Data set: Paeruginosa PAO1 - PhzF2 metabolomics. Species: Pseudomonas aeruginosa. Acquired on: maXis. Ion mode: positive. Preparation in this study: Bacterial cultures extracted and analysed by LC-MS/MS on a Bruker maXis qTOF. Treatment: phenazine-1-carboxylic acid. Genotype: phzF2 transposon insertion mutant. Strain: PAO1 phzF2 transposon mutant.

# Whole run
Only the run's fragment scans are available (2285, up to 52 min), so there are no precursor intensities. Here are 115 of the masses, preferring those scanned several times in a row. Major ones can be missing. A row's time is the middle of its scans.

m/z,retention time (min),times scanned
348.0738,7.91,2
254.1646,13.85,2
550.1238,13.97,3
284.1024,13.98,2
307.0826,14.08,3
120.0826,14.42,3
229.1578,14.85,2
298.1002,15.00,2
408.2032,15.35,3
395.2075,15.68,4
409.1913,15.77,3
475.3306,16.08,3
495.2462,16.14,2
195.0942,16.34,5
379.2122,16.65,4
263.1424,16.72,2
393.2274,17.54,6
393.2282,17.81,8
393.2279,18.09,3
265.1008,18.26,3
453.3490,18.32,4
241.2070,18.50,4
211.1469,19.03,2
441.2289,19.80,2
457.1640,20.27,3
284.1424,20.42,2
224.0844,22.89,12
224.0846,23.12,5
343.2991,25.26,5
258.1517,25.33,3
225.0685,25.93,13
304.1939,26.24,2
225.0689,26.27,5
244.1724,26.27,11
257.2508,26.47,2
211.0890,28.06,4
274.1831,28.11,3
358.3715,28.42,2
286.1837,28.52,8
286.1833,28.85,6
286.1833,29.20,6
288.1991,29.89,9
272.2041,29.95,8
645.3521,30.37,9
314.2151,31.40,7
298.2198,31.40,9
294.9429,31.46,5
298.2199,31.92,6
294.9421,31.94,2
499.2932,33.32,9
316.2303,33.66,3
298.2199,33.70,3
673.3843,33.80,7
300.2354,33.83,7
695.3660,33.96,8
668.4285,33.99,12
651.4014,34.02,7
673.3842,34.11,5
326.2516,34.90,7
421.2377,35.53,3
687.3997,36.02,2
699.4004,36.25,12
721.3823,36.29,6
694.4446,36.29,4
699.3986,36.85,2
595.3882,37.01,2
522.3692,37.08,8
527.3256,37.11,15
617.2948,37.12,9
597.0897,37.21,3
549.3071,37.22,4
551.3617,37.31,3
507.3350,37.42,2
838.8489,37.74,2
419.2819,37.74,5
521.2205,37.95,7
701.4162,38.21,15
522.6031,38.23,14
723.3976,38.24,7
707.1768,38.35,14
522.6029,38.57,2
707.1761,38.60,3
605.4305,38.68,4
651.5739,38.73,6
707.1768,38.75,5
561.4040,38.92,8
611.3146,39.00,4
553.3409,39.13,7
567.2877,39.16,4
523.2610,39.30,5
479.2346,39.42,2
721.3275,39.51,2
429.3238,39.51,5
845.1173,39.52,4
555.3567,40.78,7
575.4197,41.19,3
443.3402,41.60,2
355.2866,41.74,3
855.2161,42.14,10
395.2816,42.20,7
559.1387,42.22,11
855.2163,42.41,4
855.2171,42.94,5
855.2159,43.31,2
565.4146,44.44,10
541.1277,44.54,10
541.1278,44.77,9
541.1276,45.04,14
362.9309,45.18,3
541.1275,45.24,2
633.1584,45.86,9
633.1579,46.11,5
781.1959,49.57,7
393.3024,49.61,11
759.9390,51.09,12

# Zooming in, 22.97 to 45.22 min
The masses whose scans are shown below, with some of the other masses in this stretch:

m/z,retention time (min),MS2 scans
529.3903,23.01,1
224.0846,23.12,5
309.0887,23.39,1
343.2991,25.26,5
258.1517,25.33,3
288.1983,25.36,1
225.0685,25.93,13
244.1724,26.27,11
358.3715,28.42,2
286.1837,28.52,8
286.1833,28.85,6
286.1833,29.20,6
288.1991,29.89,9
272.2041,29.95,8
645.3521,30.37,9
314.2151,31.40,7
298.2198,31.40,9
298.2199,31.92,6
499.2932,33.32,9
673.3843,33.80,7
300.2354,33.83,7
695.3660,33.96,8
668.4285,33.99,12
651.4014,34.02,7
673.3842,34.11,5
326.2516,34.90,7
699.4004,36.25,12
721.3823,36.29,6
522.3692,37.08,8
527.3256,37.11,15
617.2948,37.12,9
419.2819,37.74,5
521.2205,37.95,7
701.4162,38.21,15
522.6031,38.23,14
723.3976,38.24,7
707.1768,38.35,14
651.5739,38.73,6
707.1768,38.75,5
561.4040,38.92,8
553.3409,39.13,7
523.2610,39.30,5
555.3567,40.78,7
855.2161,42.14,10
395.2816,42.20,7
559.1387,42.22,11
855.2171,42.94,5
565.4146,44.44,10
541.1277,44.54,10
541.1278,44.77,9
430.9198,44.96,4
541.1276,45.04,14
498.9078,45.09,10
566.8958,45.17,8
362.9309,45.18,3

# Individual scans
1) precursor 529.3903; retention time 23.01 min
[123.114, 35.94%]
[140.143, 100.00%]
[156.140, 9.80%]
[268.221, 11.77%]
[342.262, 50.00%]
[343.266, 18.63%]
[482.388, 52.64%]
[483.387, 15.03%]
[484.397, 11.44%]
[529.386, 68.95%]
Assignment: Best ion formula, uncertain: C28H53N2O7+.
Assigned peaks:
140.143 C9H18N+
156.140 C9H18NO+
342.262 C19H36NO4+
529.386 precursor

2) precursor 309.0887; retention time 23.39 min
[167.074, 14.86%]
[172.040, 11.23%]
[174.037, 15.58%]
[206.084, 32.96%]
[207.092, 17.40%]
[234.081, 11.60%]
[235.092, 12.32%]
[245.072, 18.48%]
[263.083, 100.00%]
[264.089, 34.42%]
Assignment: Likely formula C17H12N2O4 ([M+H]+, ion C17H13N2O4+).
Assigned peaks:
172.040 C10H6NO2+
207.092 C14H11N2+
245.072 C16H9N2O+ loss of CH2O2 + H2O
263.083 C16H11N2O2+ loss of CH2O2
Chance of each structure for C17H12N2O4 [M+H]+:
Flazin, O=C(O)c1cc2c([nH]c3ccccc32)c(-c2ccc(CO)o2)n1, p=0.47
something else, p=0.53

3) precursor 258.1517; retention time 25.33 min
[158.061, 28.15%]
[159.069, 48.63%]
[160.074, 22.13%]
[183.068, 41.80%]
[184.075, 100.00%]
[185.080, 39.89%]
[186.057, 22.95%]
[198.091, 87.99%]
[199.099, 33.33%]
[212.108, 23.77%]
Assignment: Level 3: related to the [M+H]+ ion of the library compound, CCCCCC=CCc1c(C)c(O)c2ccccc2[n+]1[O-], with -C2H4 (-28.0313 Da). 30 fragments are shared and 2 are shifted. That gives C16H19NO2 ([M+H]+). The formula is firmer than the structure.
Assigned peaks:
158.061 C10H8NO+
184.075 C12H10NO+ loss of C4H10O
186.057 C11H8NO2+ loss of C5H12
198.091 C13H12NO+ loss of C3H8O
212.108 C14H14NO+ loss of C2H6O

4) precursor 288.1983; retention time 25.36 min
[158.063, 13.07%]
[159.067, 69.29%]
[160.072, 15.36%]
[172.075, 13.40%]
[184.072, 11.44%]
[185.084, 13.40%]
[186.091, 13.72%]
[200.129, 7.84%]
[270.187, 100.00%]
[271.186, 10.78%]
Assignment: Composition C18H26NO2+; not identified further.
Assigned peaks:
172.075 C11H10NO+
186.091 C12H12NO+
270.187 C18H24NO+ loss of H2O

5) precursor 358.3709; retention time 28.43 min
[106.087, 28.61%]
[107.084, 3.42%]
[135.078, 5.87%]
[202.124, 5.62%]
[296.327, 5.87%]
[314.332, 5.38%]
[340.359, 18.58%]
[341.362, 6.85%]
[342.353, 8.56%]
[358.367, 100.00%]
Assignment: Composition C22H48NO2+; not identified further.
Assigned peaks:
106.087 C4H12NO2+
107.084 C8H11+
340.359 C22H46NO+ loss of H2O
358.367 precursor

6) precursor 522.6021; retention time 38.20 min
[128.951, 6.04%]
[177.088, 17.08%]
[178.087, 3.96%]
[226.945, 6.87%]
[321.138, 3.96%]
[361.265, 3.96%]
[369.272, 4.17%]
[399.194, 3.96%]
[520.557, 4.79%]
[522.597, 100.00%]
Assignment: Best ion formula, uncertain: C36H76N+. This scan alone may not settle the call.

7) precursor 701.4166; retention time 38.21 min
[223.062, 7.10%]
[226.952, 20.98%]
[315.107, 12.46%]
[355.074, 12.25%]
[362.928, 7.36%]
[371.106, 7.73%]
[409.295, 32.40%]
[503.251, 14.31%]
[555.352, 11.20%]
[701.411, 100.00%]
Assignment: Best ion formula, uncertain: C34H62NaO13+.
Assigned peaks:
223.062 C11H11O5+
701.411 precursor
Chance of each structure for C34H62O13 [M+Na]+:
CCCCCCCCCC(CC(=O)O)OC(=O)CC(CCCCCCC)OC1OC(C)C(O)C(O)C1OC1OC(C)C(O)C(O)C1O, p=0.15
CCCCCCCCCC(CC(=O)OC(CCCCCCC)CC(=O)O)OC1OC(C)C(O)C(O)C1OC1OC(C)C(O)C(O)C1O, p=0.04
something else, p=0.81

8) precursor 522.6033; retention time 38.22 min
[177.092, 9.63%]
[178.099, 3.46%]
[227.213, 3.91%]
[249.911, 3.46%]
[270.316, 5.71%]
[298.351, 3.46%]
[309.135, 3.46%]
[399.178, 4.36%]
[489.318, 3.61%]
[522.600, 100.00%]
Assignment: Best ion formula, uncertain: C36H76N+. This scan alone may not settle the call.

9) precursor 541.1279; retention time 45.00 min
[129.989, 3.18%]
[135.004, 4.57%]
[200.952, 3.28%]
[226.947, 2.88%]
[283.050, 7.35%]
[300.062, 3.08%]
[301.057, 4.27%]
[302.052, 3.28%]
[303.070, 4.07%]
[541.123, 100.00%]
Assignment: Ranked ion formulas (unconfirmed): C21H25N4O11S+ 0.12.

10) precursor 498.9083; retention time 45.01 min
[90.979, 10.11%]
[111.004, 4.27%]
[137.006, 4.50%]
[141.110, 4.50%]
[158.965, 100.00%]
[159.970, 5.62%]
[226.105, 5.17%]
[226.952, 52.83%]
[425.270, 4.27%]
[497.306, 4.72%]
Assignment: Reads as inorganic or metal-containing ion.

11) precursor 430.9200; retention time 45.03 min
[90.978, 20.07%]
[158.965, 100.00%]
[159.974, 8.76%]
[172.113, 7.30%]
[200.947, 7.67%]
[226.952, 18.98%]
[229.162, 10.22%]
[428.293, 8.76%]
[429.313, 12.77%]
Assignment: Reads as inorganic or metal-containing ion.

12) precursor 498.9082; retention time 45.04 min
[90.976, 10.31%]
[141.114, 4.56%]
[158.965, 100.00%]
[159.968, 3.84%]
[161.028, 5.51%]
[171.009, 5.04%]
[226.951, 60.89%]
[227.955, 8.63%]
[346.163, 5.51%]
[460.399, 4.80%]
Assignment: Reads as inorganic or metal-containing ion.

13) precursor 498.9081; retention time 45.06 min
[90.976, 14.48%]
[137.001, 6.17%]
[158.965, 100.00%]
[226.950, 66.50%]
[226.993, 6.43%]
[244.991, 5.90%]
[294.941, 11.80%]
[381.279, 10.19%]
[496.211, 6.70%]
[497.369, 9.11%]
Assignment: Reads as inorganic or metal-containing ion.

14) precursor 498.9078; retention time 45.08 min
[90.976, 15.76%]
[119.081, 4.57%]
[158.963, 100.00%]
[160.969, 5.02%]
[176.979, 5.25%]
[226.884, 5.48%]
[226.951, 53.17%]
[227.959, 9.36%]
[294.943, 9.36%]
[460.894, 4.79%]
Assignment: Reads as inorganic or metal-containing ion.

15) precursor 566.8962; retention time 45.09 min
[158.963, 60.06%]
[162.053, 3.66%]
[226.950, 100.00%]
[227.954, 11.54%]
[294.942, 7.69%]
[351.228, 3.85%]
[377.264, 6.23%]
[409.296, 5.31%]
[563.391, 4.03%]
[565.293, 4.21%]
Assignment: Reads as inorganic or metal-containing ion.

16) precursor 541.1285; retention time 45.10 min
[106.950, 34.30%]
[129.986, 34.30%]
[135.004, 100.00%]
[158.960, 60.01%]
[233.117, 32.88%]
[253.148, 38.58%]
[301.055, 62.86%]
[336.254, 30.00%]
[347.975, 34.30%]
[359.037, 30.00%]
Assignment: Ranked ion formulas (unconfirmed): C21H25N4O11S+ 0.16.

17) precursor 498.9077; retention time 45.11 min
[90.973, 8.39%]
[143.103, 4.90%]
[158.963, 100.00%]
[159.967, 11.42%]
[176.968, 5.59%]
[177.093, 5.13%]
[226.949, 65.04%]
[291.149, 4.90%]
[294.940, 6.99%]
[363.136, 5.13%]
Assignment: Reads as inorganic or metal-containing ion.

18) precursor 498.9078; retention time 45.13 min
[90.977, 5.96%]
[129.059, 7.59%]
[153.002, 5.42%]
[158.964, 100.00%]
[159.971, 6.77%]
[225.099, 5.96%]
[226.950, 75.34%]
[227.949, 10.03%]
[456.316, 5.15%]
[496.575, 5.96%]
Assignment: Reads as inorganic or metal-containing ion.

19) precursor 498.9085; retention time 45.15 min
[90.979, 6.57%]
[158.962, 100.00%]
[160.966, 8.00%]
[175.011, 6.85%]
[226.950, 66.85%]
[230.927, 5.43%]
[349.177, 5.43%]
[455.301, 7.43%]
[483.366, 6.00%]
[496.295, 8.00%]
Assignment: Reads as inorganic or metal-containing ion.

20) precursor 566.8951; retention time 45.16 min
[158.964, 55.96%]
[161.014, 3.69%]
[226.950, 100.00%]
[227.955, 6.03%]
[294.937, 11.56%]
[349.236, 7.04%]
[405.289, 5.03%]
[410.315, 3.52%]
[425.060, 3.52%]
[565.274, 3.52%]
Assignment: Reads as inorganic or metal-containing ion.

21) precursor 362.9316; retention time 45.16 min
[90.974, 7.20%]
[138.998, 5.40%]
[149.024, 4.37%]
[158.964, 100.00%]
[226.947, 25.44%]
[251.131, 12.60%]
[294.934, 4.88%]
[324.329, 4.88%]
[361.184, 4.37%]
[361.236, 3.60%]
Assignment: Reads as inorganic or metal-containing ion.

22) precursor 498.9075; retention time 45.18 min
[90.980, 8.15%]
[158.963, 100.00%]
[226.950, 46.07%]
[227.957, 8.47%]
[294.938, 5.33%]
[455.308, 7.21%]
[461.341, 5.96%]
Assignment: Reads as inorganic or metal-containing ion.

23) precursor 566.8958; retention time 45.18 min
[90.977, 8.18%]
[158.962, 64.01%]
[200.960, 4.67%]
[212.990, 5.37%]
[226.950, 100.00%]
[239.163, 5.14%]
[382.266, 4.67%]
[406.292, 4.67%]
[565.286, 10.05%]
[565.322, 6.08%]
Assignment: Reads as inorganic or metal-containing ion.

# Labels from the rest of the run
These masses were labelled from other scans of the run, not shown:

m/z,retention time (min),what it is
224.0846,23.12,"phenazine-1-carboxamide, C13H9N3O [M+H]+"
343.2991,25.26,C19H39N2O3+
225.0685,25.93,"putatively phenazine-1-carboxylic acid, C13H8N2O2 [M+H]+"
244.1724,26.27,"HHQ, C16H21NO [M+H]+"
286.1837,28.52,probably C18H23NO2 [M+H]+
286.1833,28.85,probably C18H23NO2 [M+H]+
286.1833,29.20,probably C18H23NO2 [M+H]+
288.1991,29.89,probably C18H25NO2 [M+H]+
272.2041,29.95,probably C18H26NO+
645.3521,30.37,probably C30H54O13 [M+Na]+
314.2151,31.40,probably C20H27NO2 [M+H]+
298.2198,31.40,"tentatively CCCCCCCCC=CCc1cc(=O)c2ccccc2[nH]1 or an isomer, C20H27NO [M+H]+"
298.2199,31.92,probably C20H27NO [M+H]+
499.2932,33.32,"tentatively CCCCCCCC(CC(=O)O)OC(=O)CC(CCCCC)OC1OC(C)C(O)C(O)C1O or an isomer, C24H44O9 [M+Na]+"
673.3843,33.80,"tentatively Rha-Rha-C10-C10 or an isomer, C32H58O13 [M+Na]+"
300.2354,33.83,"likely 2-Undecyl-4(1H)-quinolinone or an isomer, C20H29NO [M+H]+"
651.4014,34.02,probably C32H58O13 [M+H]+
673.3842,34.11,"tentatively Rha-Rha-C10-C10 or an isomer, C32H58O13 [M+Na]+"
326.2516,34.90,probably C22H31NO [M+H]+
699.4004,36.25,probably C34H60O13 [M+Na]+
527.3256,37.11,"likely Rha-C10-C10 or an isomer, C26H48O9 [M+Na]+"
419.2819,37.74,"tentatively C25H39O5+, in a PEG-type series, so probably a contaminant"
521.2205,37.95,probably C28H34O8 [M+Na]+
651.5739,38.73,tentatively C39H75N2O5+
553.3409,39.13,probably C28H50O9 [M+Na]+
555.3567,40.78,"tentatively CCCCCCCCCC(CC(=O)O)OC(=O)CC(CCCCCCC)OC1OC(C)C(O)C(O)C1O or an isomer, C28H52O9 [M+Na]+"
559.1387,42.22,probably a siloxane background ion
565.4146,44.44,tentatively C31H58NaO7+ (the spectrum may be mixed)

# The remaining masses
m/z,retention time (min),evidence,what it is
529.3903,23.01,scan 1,tentatively C28H53N2O7+
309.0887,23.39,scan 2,probably C17H12N2O4 [M+H]+
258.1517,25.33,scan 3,probably C16H19NO2 [M+H]+
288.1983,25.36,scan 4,C18H26NO2+
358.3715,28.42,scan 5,C22H48NO2+
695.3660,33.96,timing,probably [M+2Na-H]+ of the molecule that gives 651.4014 (C32H58O13)
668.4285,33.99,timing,probably [M+NH4]+ of the molecule that gives 651.4014 (C32H58O13)
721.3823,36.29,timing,probably [M+2Na-H]+ of the molecule that gives 699.4004 (C34H60O13)
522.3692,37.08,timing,probably [M+NH4]+ of the molecule that gives 527.3256 (likely Rha-C10-C10 or an isomer)
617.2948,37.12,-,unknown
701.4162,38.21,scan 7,tentatively C34H62NaO13+
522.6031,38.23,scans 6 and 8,tentatively C36H76N+
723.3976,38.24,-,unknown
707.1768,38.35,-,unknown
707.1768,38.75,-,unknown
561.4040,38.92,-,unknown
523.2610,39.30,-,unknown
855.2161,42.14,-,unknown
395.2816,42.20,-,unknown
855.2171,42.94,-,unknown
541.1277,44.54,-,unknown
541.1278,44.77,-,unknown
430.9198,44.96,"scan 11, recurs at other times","probably an inorganic or metal-containing ion (perhaps background, or a peak's tail)"
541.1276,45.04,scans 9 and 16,unknown
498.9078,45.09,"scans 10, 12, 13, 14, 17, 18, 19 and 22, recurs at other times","probably an inorganic or metal-containing ion (perhaps background, or a peak's tail)"
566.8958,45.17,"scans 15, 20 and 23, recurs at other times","probably an inorganic or metal-containing ion (perhaps background, or a peak's tail)"
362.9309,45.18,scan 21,probably an inorganic or metal-containing ion

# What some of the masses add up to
- At 34.02 min, 3 masses probably come from one molecule, C32H58O13: 651.4014 [M+H]+, 668.4285 [M+NH4]+ and 695.3660 [M+2Na-H]+.
- At 36.25 min, 2 masses probably come from one molecule, C34H60O13: 699.4004 [M+Na]+ and 721.3823 [M+2Na-H]+.
- At 37.11 min, 2 masses probably come from one molecule, likely Rha-C10-C10 or an isomer (C26H48O9): 527.3256 [M+Na]+ and 522.3692 [M+NH4]+.